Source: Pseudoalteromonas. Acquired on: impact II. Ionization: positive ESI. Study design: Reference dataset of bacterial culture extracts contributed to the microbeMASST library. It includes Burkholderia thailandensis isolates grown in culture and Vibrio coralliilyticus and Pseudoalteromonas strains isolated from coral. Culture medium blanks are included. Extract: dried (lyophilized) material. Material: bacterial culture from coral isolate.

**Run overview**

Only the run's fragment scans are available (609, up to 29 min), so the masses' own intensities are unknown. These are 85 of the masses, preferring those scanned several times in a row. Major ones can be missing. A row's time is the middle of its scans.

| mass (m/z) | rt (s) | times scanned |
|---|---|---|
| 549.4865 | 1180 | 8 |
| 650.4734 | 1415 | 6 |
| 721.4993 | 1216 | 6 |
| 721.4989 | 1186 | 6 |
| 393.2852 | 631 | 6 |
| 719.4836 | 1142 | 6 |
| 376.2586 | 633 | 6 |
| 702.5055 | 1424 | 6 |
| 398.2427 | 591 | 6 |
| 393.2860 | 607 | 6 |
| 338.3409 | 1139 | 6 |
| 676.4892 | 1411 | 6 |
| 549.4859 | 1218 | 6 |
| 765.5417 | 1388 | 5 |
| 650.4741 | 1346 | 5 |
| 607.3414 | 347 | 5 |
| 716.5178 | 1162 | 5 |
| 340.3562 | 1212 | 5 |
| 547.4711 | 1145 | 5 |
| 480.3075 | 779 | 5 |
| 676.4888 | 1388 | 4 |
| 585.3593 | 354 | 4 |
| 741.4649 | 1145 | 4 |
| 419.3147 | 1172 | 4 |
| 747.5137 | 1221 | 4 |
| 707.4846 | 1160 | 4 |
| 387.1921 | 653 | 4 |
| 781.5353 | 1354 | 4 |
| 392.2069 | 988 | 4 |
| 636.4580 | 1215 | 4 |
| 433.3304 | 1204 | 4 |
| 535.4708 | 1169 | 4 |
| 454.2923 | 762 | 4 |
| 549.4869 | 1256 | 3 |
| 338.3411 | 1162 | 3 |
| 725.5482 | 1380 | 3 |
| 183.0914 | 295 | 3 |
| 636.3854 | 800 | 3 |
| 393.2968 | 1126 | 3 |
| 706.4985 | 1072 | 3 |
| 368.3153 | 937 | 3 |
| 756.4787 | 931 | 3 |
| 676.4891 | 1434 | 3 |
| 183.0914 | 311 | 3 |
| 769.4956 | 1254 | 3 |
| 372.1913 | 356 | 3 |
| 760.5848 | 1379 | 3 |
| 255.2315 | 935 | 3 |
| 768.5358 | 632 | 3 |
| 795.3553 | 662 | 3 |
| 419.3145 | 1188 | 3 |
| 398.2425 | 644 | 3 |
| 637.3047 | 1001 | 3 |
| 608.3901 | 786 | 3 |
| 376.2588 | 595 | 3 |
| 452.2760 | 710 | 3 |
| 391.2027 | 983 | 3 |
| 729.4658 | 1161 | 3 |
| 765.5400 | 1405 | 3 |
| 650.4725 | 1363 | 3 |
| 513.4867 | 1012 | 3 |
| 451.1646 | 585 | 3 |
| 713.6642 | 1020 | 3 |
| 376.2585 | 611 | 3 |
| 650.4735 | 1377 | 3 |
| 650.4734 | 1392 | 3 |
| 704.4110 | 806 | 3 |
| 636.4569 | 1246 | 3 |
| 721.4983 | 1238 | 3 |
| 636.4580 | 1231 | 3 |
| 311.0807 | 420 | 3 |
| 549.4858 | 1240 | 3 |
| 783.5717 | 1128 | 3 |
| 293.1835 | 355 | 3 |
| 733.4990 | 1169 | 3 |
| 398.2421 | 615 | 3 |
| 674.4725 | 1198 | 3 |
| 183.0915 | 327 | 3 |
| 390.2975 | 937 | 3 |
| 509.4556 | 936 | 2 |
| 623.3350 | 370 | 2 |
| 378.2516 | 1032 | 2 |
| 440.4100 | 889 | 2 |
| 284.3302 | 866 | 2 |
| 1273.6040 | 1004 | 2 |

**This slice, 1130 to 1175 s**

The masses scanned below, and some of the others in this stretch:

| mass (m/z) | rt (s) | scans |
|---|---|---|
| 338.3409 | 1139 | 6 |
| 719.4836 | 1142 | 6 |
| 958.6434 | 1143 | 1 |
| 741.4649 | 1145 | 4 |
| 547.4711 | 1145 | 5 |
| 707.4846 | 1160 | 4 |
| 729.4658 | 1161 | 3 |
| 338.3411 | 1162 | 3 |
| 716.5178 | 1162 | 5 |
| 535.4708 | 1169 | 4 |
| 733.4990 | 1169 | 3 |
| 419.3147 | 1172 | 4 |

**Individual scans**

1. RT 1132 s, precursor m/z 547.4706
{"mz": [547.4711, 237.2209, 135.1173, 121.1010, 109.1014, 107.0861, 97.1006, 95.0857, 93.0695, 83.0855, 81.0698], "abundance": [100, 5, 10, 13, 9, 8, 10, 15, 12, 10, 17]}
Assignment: The ion is C35H63O4+. Likely class: Glycerolipids.
Peak formulas, by exact mass: 547.4711 C35H63O4+ (precursor); 237.2209 C16H29O+; 135.1173 C10H15+; 121.1010 C9H13+; 109.1014 C8H13+; 107.0861 C8H11+; 97.1006 C7H13+; 95.0857 C7H11+; 93.0695 C7H9+; 83.0855 C6H11+; 81.0698 C6H9+

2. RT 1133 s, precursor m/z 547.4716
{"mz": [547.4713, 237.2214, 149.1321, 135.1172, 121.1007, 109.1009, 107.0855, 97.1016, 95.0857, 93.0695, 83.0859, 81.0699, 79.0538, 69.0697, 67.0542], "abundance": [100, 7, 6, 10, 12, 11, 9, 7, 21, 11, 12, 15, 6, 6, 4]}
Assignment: The ion is C35H63O4+.
Peak formulas, by exact mass: 547.4713 C35H63O4+ (precursor); 237.2214 C16H29O+; 149.1321 C11H17+; 135.1172 C10H15+; 121.1007 C9H13+; 109.1009 C8H13+; 107.0855 C8H11+; 97.1016 C7H13+; 95.0857 C7H11+; 93.0695 C7H9+; 83.0859 C6H11+; 81.0699 C6H9+; 79.0538 C6H7+; 69.0697 C5H9+; 67.0542 C5H7+

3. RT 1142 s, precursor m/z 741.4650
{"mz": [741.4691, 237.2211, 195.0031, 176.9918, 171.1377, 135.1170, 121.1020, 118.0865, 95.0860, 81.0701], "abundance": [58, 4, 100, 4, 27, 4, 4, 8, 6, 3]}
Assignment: Likely formula C38H71O10P ([M+Na]+, ion C38H71NaO10P+). Likely class: Glycerophospholipids.
Peak formulas, by exact mass: 741.4691 C38H71NaO10P+ (precursor); 237.2211 C16H29O+; 195.0031 C3H9NaO6P+; 171.1377 C10H19O2+; 135.1170 C10H15+; 95.0860 C7H11+

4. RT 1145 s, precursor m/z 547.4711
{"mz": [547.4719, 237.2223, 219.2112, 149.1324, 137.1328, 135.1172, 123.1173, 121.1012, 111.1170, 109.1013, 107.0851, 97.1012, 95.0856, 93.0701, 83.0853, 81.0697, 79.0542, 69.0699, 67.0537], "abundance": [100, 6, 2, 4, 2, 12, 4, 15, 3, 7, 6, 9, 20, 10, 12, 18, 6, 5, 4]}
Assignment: The ion is C35H63O4+. Likely class: Glycerolipids.
Peak formulas, by exact mass: 547.4719 C35H63O4+ (precursor); 237.2223 C16H29O+; 219.2112 C16H27+; 149.1324 C11H17+; 137.1328 C10H17+; 135.1172 C10H15+; 123.1173 C9H15+; 121.1012 C9H13+; 111.1170 C8H15+; 109.1013 C8H13+; 107.0851 C8H11+; 97.1012 C7H13+; 95.0856 C7H11+; 93.0701 C7H9+; 83.0853 C6H11+; 81.0697 C6H9+; 79.0542 C6H7+; 69.0699 C5H9+; 67.0537 C5H7+

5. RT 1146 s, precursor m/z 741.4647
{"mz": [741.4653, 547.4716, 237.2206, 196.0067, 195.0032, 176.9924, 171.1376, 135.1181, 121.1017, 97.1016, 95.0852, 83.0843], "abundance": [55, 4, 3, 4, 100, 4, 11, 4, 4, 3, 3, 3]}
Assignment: Likely formula C38H71O10P ([M+Na]+, ion C38H71NaO10P+). Likely class: Glycerophospholipids.
Peak formulas, by exact mass: 741.4653 C38H71NaO10P+ (precursor); 195.0032 C3H9NaO6P+; 176.9924 C3H7NaO5P+; 171.1376 C10H19O2+; 121.1017 C9H13+

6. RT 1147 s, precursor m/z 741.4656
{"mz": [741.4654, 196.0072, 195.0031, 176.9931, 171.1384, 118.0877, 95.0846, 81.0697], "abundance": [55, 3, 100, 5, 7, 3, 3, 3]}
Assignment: Likely formula C38H71O10P ([M+Na]+, ion C38H71NaO10P+). Likely class: Glycerophospholipids.
Peak formulas, by exact mass: 741.4654 C38H71NaO10P+ (precursor); 195.0031 C3H9NaO6P+; 176.9931 C3H7NaO5P+; 171.1384 C10H19O2+

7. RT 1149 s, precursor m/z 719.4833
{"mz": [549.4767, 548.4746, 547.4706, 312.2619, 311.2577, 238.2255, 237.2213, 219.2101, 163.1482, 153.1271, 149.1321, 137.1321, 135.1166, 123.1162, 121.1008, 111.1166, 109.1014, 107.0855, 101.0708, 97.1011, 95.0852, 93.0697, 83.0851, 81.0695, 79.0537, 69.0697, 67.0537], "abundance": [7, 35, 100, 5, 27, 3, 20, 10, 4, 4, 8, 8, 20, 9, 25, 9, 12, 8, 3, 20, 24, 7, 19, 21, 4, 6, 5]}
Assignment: Comes out with scan 3, and together they fit one molecule, C38H71O10P, as [M+Na]+ there and [M+H]+ here. The ion is then C38H72O10P+.
Peak formulas, by exact mass: 547.4706 C35H63O4+; 311.2577 C19H35O3+; 237.2213 C16H29O+; 219.2101 C16H27+; 149.1321 C11H17+; 137.1321 C10H17+; 135.1166 C10H15+; 123.1162 C9H15+; 121.1008 C9H13+; 111.1166 C8H15+; 109.1014 C8H13+; 107.0855 C8H11+; 97.1011 C7H13+; 95.0852 C7H11+; 93.0697 C7H9+; 83.0851 C6H11+; 81.0695 C6H9+; 69.0697 C5H9+; 67.0537 C5H7+

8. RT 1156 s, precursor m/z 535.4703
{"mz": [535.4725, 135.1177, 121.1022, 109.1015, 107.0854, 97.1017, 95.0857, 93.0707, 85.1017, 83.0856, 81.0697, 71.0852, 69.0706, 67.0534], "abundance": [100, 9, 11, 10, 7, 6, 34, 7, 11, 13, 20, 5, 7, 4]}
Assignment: Tentative composition C34H63O4+.
Peak formulas, by exact mass: 535.4725 C34H63O4+ (precursor); 135.1177 C10H15+; 109.1015 C8H13+; 107.0854 C8H11+; 97.1017 C7H13+; 95.0857 C7H11+; 93.0707 C7H9+; 85.1017 C6H13+; 83.0856 C6H11+; 81.0697 C6H9+; 71.0852 C5H11+; 69.0706 C5H9+; 67.0534 C5H7+

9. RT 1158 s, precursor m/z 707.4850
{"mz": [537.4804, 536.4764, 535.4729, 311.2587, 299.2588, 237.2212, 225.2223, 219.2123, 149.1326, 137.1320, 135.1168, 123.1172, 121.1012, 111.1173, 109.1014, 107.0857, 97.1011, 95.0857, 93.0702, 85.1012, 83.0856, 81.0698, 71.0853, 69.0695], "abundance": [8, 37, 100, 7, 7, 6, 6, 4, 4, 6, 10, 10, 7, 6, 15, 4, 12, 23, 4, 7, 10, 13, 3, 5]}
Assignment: Likely formula C37H71O10P ([M+H]+, ion C37H72O10P+). Likely class: Glycerophospholipids.
Peak formulas, by exact mass: 535.4729 C34H63O4+; 311.2587 C19H35O3+; 299.2588 C18H35O3+; 237.2212 C16H29O+; 225.2223 C15H29O+; 137.1320 C10H17+; 135.1168 C10H15+; 123.1172 C9H15+; 121.1012 C9H13+; 111.1173 C8H15+; 109.1014 C8H13+; 107.0857 C8H11+; 97.1011 C7H13+; 95.0857 C7H11+; 85.1012 C6H13+; 83.0856 C6H11+; 81.0698 C6H9+; 69.0695 C5H9+

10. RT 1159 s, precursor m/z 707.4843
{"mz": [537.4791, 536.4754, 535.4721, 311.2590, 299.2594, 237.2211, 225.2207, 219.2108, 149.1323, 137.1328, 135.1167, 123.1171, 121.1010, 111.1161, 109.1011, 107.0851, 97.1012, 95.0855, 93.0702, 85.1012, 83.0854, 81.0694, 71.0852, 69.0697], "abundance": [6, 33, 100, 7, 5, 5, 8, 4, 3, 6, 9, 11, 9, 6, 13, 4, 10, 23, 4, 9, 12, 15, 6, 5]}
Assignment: Likely formula C37H71O10P ([M+H]+, ion C37H72O10P+). Likely class: Glycerophospholipids.
Peak formulas, by exact mass: 535.4721 C34H63O4+; 311.2590 C19H35O3+; 299.2594 C18H35O3+; 237.2211 C16H29O+; 225.2207 C15H29O+; 219.2108 C16H27+; 137.1328 C10H17+; 135.1167 C10H15+; 123.1171 C9H15+; 121.1010 C9H13+; 111.1161 C8H15+; 109.1011 C8H13+; 97.1012 C7H13+; 95.0855 C7H11+; 93.0702 C7H9+; 85.1012 C6H13+; 83.0854 C6H11+; 81.0694 C6H9+; 71.0852 C5H11+; 69.0697 C5H9+

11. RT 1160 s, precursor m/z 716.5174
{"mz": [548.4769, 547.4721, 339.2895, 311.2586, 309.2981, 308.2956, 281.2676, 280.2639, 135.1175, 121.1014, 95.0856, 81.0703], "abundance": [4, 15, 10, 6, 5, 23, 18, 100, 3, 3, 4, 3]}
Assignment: Likely formula C39H74NO8P ([M+H]+, ion C39H75NO8P+). Likely class: Glycerophospholipids.
Possible structures for C39H74NO8P [M+H]+ (probability): CCCCCCC=CCCCCCCCC(=O)NCCOP(=O)(O)OCC(O)COC(=O)CCCCCCCC=CCCCCCCCC 11%; CCCCCCC=CCCCCCCCCCC(=O)NCCOP(=O)(O)OCC(O)COC(=O)CCCCCCCC=CCCCCCC 5%; other 84%
Peak formulas, by exact mass: 547.4721 C35H63O4+; 339.2895 C21H39O3+; 311.2586 C19H35O3+; 308.2956 C20H38NO+; 280.2639 C18H34NO+

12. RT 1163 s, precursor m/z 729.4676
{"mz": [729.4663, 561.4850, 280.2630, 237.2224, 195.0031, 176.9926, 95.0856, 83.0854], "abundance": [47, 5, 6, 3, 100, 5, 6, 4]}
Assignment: Elutes with scan 9, and together they fit one molecule, C37H71O10P, as [M+H]+ there and [M+Na]+ here. So this ion is probably C37H71NaO10P+.
Peak formulas, by exact mass: 729.4663 C37H71NaO10P+ (precursor); 561.4850 C34H66NaO4+; 195.0031 C3H9NaO6P+; 176.9926 C3H7NaO5P+; 95.0856 C7H11+; 83.0854 C6H11+

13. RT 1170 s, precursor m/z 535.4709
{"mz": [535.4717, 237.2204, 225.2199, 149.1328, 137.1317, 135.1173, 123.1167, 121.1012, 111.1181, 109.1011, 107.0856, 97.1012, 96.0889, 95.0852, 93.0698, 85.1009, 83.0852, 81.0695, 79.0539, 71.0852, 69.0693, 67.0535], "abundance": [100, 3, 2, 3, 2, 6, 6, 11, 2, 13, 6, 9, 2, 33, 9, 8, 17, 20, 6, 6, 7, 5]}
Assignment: The ion is C34H63O4+. Likely class: Glycerolipids.
Peak formulas, by exact mass: 535.4717 C34H63O4+ (precursor); 237.2204 C16H29O+; 149.1328 C11H17+; 137.1317 C10H17+; 135.1173 C10H15+; 123.1167 C9H15+; 121.1012 C9H13+; 109.1011 C8H13+; 107.0856 C8H11+; 97.1012 C7H13+; 95.0852 C7H11+; 93.0698 C7H9+; 85.1009 C6H13+; 83.0852 C6H11+; 81.0695 C6H9+; 79.0539 C6H7+; 71.0852 C5H11+; 69.0693 C5H9+; 67.0535 C5H7+

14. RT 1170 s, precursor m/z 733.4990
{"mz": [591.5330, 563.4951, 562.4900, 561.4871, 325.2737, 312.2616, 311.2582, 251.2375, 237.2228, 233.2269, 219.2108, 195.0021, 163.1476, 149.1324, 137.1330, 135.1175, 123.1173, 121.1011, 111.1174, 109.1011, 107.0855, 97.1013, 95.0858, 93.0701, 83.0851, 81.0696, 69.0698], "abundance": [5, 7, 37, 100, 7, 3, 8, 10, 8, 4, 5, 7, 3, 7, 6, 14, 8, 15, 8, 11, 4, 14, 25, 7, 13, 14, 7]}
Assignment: Tentative composition C39H74O10P+.
Peak formulas, by exact mass: 591.5330 C38H71O4+; 561.4871 C36H65O4+; 325.2737 C20H37O3+; 311.2582 C19H35O3+; 251.2375 C17H31O+; 219.2108 C16H27+; 149.1324 C11H17+; 137.1330 C10H17+; 135.1175 C10H15+; 123.1173 C9H15+; 121.1011 C9H13+; 111.1174 C8H15+; 109.1011 C8H13+; 107.0855 C8H11+; 97.1013 C7H13+; 95.0858 C7H11+; 93.0701 C7H9+; 83.0851 C6H11+; 81.0696 C6H9+; 69.0698 C5H9+

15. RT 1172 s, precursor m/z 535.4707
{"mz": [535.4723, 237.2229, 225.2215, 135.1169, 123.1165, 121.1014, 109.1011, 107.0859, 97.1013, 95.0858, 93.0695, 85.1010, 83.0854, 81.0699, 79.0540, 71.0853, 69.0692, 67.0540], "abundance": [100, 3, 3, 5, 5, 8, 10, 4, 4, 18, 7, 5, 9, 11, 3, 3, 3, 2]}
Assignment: The ion is C34H63O4+. Likely class: Glycerolipids.
Peak formulas, by exact mass: 535.4723 C34H63O4+ (precursor); 225.2215 C15H29O+; 135.1169 C10H15+; 123.1165 C9H15+; 121.1014 C9H13+; 109.1011 C8H13+; 107.0859 C8H11+; 97.1013 C7H13+; 95.0858 C7H11+; 93.0695 C7H9+; 85.1010 C6H13+; 83.0854 C6H11+; 81.0699 C6H9+; 79.0540 C6H7+; 71.0853 C5H11+; 69.0692 C5H9+; 67.0540 C5H7+

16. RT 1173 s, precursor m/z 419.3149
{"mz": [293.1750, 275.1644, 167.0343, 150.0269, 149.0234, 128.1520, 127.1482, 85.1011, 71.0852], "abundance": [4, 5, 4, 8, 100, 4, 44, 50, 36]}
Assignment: Likely Diisononyl phthalate, CC(C)CCCCCCOC(=O)c1ccccc1C(=O)OCCCCCCC(C)C or a close isomer (C26H42O4, [M+H]+). Likely class: Benzene and substituted derivatives.
Peak formulas, by exact mass: 275.1644 C17H23O3+; 167.0343 C8H7O4+; 149.0234 C8H5O3+; 127.1482 C9H19+; 85.1011 C6H13+; 71.0852 C5H11+

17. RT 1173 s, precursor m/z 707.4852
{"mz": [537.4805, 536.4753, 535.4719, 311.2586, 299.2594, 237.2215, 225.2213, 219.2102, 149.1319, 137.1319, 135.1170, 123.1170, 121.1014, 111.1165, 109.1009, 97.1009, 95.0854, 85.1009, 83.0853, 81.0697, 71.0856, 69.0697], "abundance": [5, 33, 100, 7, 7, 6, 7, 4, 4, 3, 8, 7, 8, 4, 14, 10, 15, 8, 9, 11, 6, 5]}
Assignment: Likely formula C37H71O10P ([M+H]+, ion C37H72O10P+). Likely class: Glycerophospholipids.
Peak formulas, by exact mass: 535.4719 C34H63O4+; 311.2586 C19H35O3+; 299.2594 C18H35O3+; 237.2215 C16H29O+; 225.2213 C15H29O+; 135.1170 C10H15+; 123.1170 C9H15+; 121.1014 C9H13+; 111.1165 C8H15+; 109.1009 C8H13+; 97.1009 C7H13+; 95.0854 C7H11+; 85.1009 C6H13+; 83.0853 C6H11+; 81.0697 C6H9+; 71.0856 C5H11+; 69.0697 C5H9+

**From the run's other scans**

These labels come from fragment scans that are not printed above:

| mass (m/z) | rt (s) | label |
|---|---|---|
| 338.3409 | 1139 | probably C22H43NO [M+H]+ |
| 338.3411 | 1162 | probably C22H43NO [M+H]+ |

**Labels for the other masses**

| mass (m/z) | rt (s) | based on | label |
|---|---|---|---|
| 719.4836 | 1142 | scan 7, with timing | probably [M+H]+ of the molecule that gives 741.4649 (C38H71O10P) |
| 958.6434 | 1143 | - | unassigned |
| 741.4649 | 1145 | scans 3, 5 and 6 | probably C38H71O10P [M+Na]+ |
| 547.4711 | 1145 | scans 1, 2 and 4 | C35H63O4+ |
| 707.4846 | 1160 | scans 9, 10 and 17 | probably C37H71O10P [M+H]+ |
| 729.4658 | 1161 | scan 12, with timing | probably [M+Na]+ of the molecule that gives 707.4846 (C37H71O10P) |
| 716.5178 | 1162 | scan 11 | probably C39H74NO8P [M+H]+ |
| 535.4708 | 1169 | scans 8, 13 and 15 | tentatively C34H63O4+ |
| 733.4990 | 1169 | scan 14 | tentatively C39H74O10P+ |
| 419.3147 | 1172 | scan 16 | likely Diisononyl phthalate or an isomer, C26H42O4 [M+H]+, usually a lab contaminant |

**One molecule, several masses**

- At 1145 s, 2 masses probably come from one molecule, C38H71O10P: 741.4649 [M+Na]+ and 719.4836 [M+H]+.
- At 1160 s, 2 masses probably come from one molecule, C37H71O10P: 707.4846 [M+H]+ and 729.4658 [M+Na]+.